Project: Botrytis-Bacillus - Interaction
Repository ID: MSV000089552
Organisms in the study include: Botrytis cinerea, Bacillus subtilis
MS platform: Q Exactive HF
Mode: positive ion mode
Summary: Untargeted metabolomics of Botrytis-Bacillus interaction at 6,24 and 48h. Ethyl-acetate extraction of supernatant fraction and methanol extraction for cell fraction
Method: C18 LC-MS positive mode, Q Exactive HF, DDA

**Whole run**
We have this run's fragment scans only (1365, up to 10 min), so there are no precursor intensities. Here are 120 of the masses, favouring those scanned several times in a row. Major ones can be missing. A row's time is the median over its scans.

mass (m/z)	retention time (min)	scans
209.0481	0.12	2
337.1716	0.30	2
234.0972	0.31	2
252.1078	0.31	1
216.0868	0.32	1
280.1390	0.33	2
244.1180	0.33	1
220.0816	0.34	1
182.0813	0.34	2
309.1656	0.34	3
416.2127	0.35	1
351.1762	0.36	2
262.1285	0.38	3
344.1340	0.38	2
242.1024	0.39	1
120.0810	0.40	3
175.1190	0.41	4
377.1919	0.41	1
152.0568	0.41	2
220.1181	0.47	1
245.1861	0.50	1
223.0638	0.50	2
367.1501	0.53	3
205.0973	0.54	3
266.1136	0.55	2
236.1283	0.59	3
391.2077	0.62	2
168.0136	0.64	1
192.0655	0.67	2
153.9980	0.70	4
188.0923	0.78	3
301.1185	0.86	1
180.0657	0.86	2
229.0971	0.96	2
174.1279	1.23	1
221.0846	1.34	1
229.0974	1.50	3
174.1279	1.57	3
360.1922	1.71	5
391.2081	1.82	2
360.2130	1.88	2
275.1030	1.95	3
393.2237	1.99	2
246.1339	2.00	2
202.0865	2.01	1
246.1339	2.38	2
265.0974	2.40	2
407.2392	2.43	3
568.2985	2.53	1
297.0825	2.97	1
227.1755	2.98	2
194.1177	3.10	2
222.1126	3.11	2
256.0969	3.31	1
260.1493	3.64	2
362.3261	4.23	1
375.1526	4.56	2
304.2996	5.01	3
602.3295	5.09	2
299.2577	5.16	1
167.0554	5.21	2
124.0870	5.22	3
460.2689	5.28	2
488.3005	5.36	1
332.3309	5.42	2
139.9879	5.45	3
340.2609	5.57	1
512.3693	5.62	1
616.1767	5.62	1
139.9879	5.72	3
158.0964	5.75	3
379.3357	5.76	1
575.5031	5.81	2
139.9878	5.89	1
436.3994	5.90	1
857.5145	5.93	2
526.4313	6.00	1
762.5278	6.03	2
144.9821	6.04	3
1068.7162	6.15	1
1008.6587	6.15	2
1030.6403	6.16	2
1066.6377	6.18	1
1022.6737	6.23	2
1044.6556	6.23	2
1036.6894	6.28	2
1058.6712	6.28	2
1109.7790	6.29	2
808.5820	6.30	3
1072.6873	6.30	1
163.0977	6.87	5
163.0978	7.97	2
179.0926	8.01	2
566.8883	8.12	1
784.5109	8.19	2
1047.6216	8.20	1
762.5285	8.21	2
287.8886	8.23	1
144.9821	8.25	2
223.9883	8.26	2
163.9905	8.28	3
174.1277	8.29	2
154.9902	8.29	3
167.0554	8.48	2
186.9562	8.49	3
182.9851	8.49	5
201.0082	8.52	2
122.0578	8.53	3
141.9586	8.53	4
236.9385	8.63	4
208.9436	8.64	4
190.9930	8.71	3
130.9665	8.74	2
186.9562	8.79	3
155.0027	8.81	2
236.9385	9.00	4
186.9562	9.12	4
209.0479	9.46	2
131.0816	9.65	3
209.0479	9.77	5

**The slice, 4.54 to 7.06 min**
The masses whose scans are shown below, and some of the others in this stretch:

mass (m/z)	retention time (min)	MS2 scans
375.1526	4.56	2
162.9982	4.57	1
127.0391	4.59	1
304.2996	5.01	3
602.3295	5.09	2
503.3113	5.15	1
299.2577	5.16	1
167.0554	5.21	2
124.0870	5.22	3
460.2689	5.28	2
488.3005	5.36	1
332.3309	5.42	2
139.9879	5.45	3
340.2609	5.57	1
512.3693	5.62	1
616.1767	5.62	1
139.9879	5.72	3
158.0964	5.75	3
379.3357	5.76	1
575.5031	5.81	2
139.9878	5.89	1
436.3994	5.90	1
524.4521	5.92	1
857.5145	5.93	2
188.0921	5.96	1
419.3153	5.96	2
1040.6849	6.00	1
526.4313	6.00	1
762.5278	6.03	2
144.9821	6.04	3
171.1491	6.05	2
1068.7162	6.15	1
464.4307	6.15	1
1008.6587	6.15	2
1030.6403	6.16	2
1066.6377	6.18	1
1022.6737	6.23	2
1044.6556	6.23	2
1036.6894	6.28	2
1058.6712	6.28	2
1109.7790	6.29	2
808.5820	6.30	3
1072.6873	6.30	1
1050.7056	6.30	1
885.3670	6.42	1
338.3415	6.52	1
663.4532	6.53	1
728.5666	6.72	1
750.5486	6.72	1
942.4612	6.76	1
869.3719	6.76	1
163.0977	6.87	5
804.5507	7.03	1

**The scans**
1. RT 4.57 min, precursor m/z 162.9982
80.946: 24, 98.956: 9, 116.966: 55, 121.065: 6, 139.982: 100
Likely inorganic or metal-containing ion.

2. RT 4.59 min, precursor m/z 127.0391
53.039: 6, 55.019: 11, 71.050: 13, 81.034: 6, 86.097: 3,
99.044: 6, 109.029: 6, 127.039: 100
Mass differences fit H2O to 109.029, CO to 99.044, CH2O2 to 81.034, C2H2O3 to 53.039. Low-mass fragments fit 109.029 C6H5O2+, 99.044 C5H7O2+, 81.034 C5H5O+, 71.050 C4H7O+.

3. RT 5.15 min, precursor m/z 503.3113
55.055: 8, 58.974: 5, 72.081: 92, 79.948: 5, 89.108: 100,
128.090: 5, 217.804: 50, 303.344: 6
Best ion formula, uncertain: C28H43N2O6+. A better scan would help confirm this.
Peaks: m/z 55.055 C4H7+; m/z 72.081 C4H10N+; m/z 89.108 C4H13N2+

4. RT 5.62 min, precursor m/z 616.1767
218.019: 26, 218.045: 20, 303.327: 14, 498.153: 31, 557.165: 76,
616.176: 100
Ranked ion formulas (unconfirmed): C24H36NNaO14P+, score 0.13.

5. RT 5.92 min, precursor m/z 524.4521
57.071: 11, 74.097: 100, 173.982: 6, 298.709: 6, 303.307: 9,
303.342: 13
Ion formula C28H62NO7+; adduct and structure open. A better scan would help confirm this.
Peaks: m/z 57.071 C4H9+

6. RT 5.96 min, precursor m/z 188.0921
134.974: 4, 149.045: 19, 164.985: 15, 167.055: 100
Likely siloxane background ion.

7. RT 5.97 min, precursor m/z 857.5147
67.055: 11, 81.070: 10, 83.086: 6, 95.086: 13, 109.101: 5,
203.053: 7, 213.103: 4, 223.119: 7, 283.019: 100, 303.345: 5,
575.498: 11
Probably PI 34:2, C43H79O13P, as [M+Na]+. A better scan would help confirm this.
Peaks: m/z 67.055 C5H7+; m/z 81.070 C6H9+; m/z 83.086 C6H11+; m/z 95.086 C7H11+; m/z 109.101 C8H13+; m/z 203.053 C6H12NaO6+; m/z 223.119 C9H19O6+; m/z 283.019 C6H13NaO9P+

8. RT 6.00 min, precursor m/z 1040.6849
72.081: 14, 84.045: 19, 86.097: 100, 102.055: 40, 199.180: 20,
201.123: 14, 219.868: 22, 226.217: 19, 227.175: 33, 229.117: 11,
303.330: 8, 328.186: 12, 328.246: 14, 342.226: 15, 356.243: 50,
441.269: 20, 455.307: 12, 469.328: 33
Likely formula C52H93N7O14 ([M+H]+, ion C52H94N7O14+).
Peaks: m/z 72.081 C4H10N+; m/z 84.045 C4H6NO+; m/z 86.097 C5H12N+; m/z 102.055 C4H8NO2+; m/z 199.180 C11H23N2O+; m/z 201.123 C9H17N2O3+; m/z 226.217 C14H28NO+; m/z 229.117 C8H15N5O3+•; m/z 328.246 C14H30N7O2+; m/z 342.226 C14H28N7O3+
Ranked candidates for C52H93N7O14 [M+H]+: CC(C)CCCCCCCCC(O)CC(=O)NC(CCC(=O)O)C(=O)NC(CC(C)C)C(=O)NC(CC(C)C)C(=O)NC(C(=O)NC(CC(=O)O)C(=O)NC(CC(C)C)C(=O)NC(CC(C)C)C(=O)O)C(C)C (14%); Gageostatin A, CCC(C)CCCCCCCC(O)CC(=O)NC(CCC(=O)O)C(=O)NC(CC(C)C)C(=O)NC(CC(C)C)C(=O)NC(C(=O)NC(CC(=O)O)C(=O)NC(CC(C)C)C(=O)NC(CC(C)C)C(=O)O)C(C)C (8%); CCCCCCCCCCCC(O)CC(=O)NC(CCC(=O)O)C(=O)NC(CC(C)C)C(=O)NC(CC(C)C)C(=O)NC(C(=O)NC(CC(=O)O)C(=O)NC(CC(C)C)C(=O)NC(CC(C)C)C(=O)O)C(C)C (7%); not listed (71%)

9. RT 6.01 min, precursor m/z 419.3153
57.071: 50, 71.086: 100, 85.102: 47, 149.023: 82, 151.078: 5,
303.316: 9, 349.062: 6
Likely formula C26H42O4 ([M+H]+, ion C26H43O4+).
Peaks: m/z 57.071 C4H9+; m/z 71.086 C5H11+; m/z 85.102 C6H13+; m/z 149.023 C8H5O3+

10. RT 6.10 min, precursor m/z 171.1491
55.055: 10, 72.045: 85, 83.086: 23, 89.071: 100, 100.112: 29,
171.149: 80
Likely formula C9H18N2O ([M+H]+, ion C9H19N2O+).
Peaks: m/z 55.055 C4H7+; m/z 72.045 C3H6NO+; m/z 83.086 C6H11+; m/z 89.071 C3H9N2O+; m/z 100.112 C6H14N+; m/z 171.149 precursor
Ranked candidates for C9H18N2O [M+H]+: 3-Cyclohexyl-1,1-dimethylurea, CN(C)C(=O)NC1CCCCC1 (27%); not listed (73%)

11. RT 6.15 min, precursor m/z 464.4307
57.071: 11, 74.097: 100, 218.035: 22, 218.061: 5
Low-mass fragments fit 74.097 C4H12N+, 57.071 C4H9+.

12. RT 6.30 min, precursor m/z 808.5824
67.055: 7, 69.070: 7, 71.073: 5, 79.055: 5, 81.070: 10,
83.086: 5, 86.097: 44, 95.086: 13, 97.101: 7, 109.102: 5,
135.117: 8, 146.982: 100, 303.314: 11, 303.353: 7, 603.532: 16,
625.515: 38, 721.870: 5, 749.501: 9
Best ion formula, uncertain: C44H84NNaO8P+. Likely class: Glycerophospholipids.
Peaks: m/z 67.055 C5H7+; m/z 69.070 C5H9+; m/z 79.055 C6H7+; m/z 81.070 C6H9+; m/z 83.086 C6H11+; m/z 86.097 C5H12N+; m/z 95.086 C7H11+; m/z 97.101 C7H13+; m/z 109.102 C8H13+; m/z 135.117 C10H15+; m/z 146.982 C2H5NaO4P+; m/z 603.532 C37H72NaO4+

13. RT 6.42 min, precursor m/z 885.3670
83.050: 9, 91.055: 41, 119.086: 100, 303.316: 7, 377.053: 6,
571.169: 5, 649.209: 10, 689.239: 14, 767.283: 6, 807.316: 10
Low-mass fragments fit 119.086 C9H11+, 91.055 C7H7+, 83.050 C5H7O+.

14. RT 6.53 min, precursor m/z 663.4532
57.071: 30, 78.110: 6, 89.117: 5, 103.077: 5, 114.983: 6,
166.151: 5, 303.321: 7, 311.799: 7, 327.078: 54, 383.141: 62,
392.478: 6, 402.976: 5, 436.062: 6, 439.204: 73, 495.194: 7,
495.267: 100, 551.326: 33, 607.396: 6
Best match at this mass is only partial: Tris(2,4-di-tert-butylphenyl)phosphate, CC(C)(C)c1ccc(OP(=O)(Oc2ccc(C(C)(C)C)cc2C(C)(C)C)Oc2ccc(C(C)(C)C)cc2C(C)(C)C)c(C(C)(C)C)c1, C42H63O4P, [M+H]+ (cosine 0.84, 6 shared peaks). Ranked ion formulas (unconfirmed): C42H64O4P+, score 0.37. Low-mass fragments fit 57.071 C4H9+.

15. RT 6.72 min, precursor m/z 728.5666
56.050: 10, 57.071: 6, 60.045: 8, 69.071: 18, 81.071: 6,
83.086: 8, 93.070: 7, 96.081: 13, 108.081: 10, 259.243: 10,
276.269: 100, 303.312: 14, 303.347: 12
Probably HexCer 35:2;O3, C41H77NO9, as [M+H]+.
Peaks: m/z 56.050 C3H6N+; m/z 57.071 C4H9+; m/z 60.045 C2H6NO+; m/z 69.071 C5H9+; m/z 81.071 C6H9+; m/z 83.086 C6H11+; m/z 93.070 C7H9+; m/z 96.081 C6H10N+; m/z 108.081 C7H10N+; m/z 259.243 C19H31+; m/z 276.269 C19H34N+

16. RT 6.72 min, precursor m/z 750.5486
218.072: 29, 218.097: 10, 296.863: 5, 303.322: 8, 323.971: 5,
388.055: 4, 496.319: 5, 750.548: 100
Elutes with scan 15, and together they fit one molecule, C41H77NO9, as [M+H]+ there and [M+Na]+ here. So this ion is probably C41H77NNaO9+.

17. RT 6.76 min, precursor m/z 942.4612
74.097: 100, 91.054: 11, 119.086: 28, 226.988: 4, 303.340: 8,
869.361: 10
Low-mass fragments fit 119.086 C9H11+, 91.054 C7H7+, 74.097 C4H12N+.

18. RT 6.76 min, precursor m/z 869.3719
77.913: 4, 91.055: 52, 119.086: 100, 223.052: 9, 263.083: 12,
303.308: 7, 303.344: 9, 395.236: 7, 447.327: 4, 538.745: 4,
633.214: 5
Best ion formula, uncertain: C53H59O7P2+.
Peaks: m/z 91.055 C7H7+; m/z 119.086 C9H11+; m/z 223.052 C11H12O3P+; m/z 395.236 C22H36O4P+; m/z 447.327 C31H43O2+

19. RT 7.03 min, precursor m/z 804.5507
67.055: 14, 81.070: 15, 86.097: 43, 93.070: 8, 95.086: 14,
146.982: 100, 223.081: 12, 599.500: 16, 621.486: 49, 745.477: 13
Likely formula C44H80NO8P ([M+Na]+, ion C44H80NNaO8P+).
Peaks: m/z 67.055 C5H7+; m/z 81.070 C6H9+; m/z 86.097 C5H12N+; m/z 93.070 C7H9+; m/z 95.086 C7H11+; m/z 146.982 C2H5NaO4P+; m/z 745.477 C41H71NaO8P+

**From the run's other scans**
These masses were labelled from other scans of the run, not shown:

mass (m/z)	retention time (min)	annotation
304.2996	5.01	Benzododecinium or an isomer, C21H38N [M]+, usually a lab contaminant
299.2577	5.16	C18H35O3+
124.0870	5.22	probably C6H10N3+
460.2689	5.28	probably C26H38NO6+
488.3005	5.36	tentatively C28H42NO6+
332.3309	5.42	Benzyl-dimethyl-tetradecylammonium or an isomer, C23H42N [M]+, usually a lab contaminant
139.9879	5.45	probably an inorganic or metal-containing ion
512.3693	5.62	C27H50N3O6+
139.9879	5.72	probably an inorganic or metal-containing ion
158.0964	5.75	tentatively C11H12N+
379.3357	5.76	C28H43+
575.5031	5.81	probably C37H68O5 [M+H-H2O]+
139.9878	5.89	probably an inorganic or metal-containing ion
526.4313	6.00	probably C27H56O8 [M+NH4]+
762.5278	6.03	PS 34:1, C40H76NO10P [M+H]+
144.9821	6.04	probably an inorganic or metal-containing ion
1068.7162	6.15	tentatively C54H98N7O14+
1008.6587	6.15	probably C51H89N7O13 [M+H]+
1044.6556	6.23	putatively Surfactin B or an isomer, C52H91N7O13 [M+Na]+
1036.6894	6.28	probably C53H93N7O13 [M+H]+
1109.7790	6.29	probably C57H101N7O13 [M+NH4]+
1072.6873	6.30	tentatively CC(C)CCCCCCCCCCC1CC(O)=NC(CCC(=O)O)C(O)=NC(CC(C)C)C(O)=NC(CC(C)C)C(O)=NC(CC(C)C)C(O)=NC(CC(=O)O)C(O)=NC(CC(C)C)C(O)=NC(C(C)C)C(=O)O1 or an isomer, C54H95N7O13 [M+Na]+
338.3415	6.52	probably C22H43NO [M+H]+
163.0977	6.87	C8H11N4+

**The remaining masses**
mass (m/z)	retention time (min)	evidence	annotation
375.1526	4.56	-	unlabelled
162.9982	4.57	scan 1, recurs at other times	probably an inorganic or metal-containing ion (perhaps background, or a peak's tail)
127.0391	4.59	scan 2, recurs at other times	unlabelled (perhaps background, or a peak's tail)
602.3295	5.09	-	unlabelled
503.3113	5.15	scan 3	tentatively C28H43N2O6+
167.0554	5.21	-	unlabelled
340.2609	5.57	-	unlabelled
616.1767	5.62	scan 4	unlabelled
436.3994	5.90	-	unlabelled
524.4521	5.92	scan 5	probably C28H62NO7+
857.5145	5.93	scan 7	likely PI 34:2, C43H79O13P [M+Na]+
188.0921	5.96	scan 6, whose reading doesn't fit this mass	unlabelled
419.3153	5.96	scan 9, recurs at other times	probably C26H42O4 [M+H]+ (perhaps background, or a peak's tail)
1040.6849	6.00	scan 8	probably C52H93N7O14 [M+H]+
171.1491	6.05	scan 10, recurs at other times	probably C9H18N2O [M+H]+ (perhaps background, or a peak's tail)
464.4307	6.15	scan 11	unlabelled
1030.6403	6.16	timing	probably [M+Na]+ of the molecule that gives 1008.6587 (C51H89N7O13)
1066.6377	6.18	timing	probably [M+2Na-H]+ of the molecule that gives 1044.6556 (putatively Surfactin B or an isomer)
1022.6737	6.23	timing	probably [M+H]+ of the molecule that gives 1044.6556 (putatively Surfactin B or an isomer)
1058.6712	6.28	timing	probably [M+Na]+ of the molecule that gives 1036.6894 (C53H93N7O13)
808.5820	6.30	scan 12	tentatively C44H84NNaO8P+
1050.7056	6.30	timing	probably [M+H]+ of the molecule that gives 1072.6873 (C54H95N7O13)
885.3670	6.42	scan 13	unlabelled
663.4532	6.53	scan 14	unlabelled
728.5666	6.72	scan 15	likely HexCer 35:2;O3, C41H77NO9 [M+H]+
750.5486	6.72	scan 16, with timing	probably [M+Na]+ of the molecule that gives 728.5666 (likely HexCer 35:2;O3)
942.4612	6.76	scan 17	unlabelled
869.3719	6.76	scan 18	tentatively C53H59O7P2+
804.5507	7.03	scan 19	probably C44H80NO8P [M+Na]+

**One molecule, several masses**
- At 6.15 min, 2 masses probably come from one molecule, C51H89N7O13: 1008.6587 [M+H]+ and 1030.6403 [M+Na]+.
- At 6.23 min, 3 masses probably come from one molecule, putatively Surfactin B or an isomer (C52H91N7O13): 1044.6556 [M+Na]+, 1022.6737 [M+H]+ and 1066.6377 [M+2Na-H]+.
- At 6.28 min, 2 masses probably come from one molecule, C53H93N7O13: 1036.6894 [M+H]+ and 1058.6712 [M+Na]+.
- At 6.30 min, 2 masses probably come from one molecule, tentatively CC(C)CCCCCCCCCCC1CC(O)=NC(CCC(=O)O)C(O)=NC(CC(C)C)C(O)=NC(CC(C)C)C(O)=NC(CC(C)C)C(O)=NC(CC(=O)O)C(O)=NC(CC(C)C)C(O)=NC(C(C)C)C(=O)O1 or an isomer (C54H95N7O13): 1072.6873 [M+Na]+ and 1050.7056 [M+H]+.
- At 6.72 min, 2 masses probably come from one molecule, likely HexCer 35:2;O3 (C41H77NO9): 728.5666 [M+H]+ and 750.5486 [M+Na]+.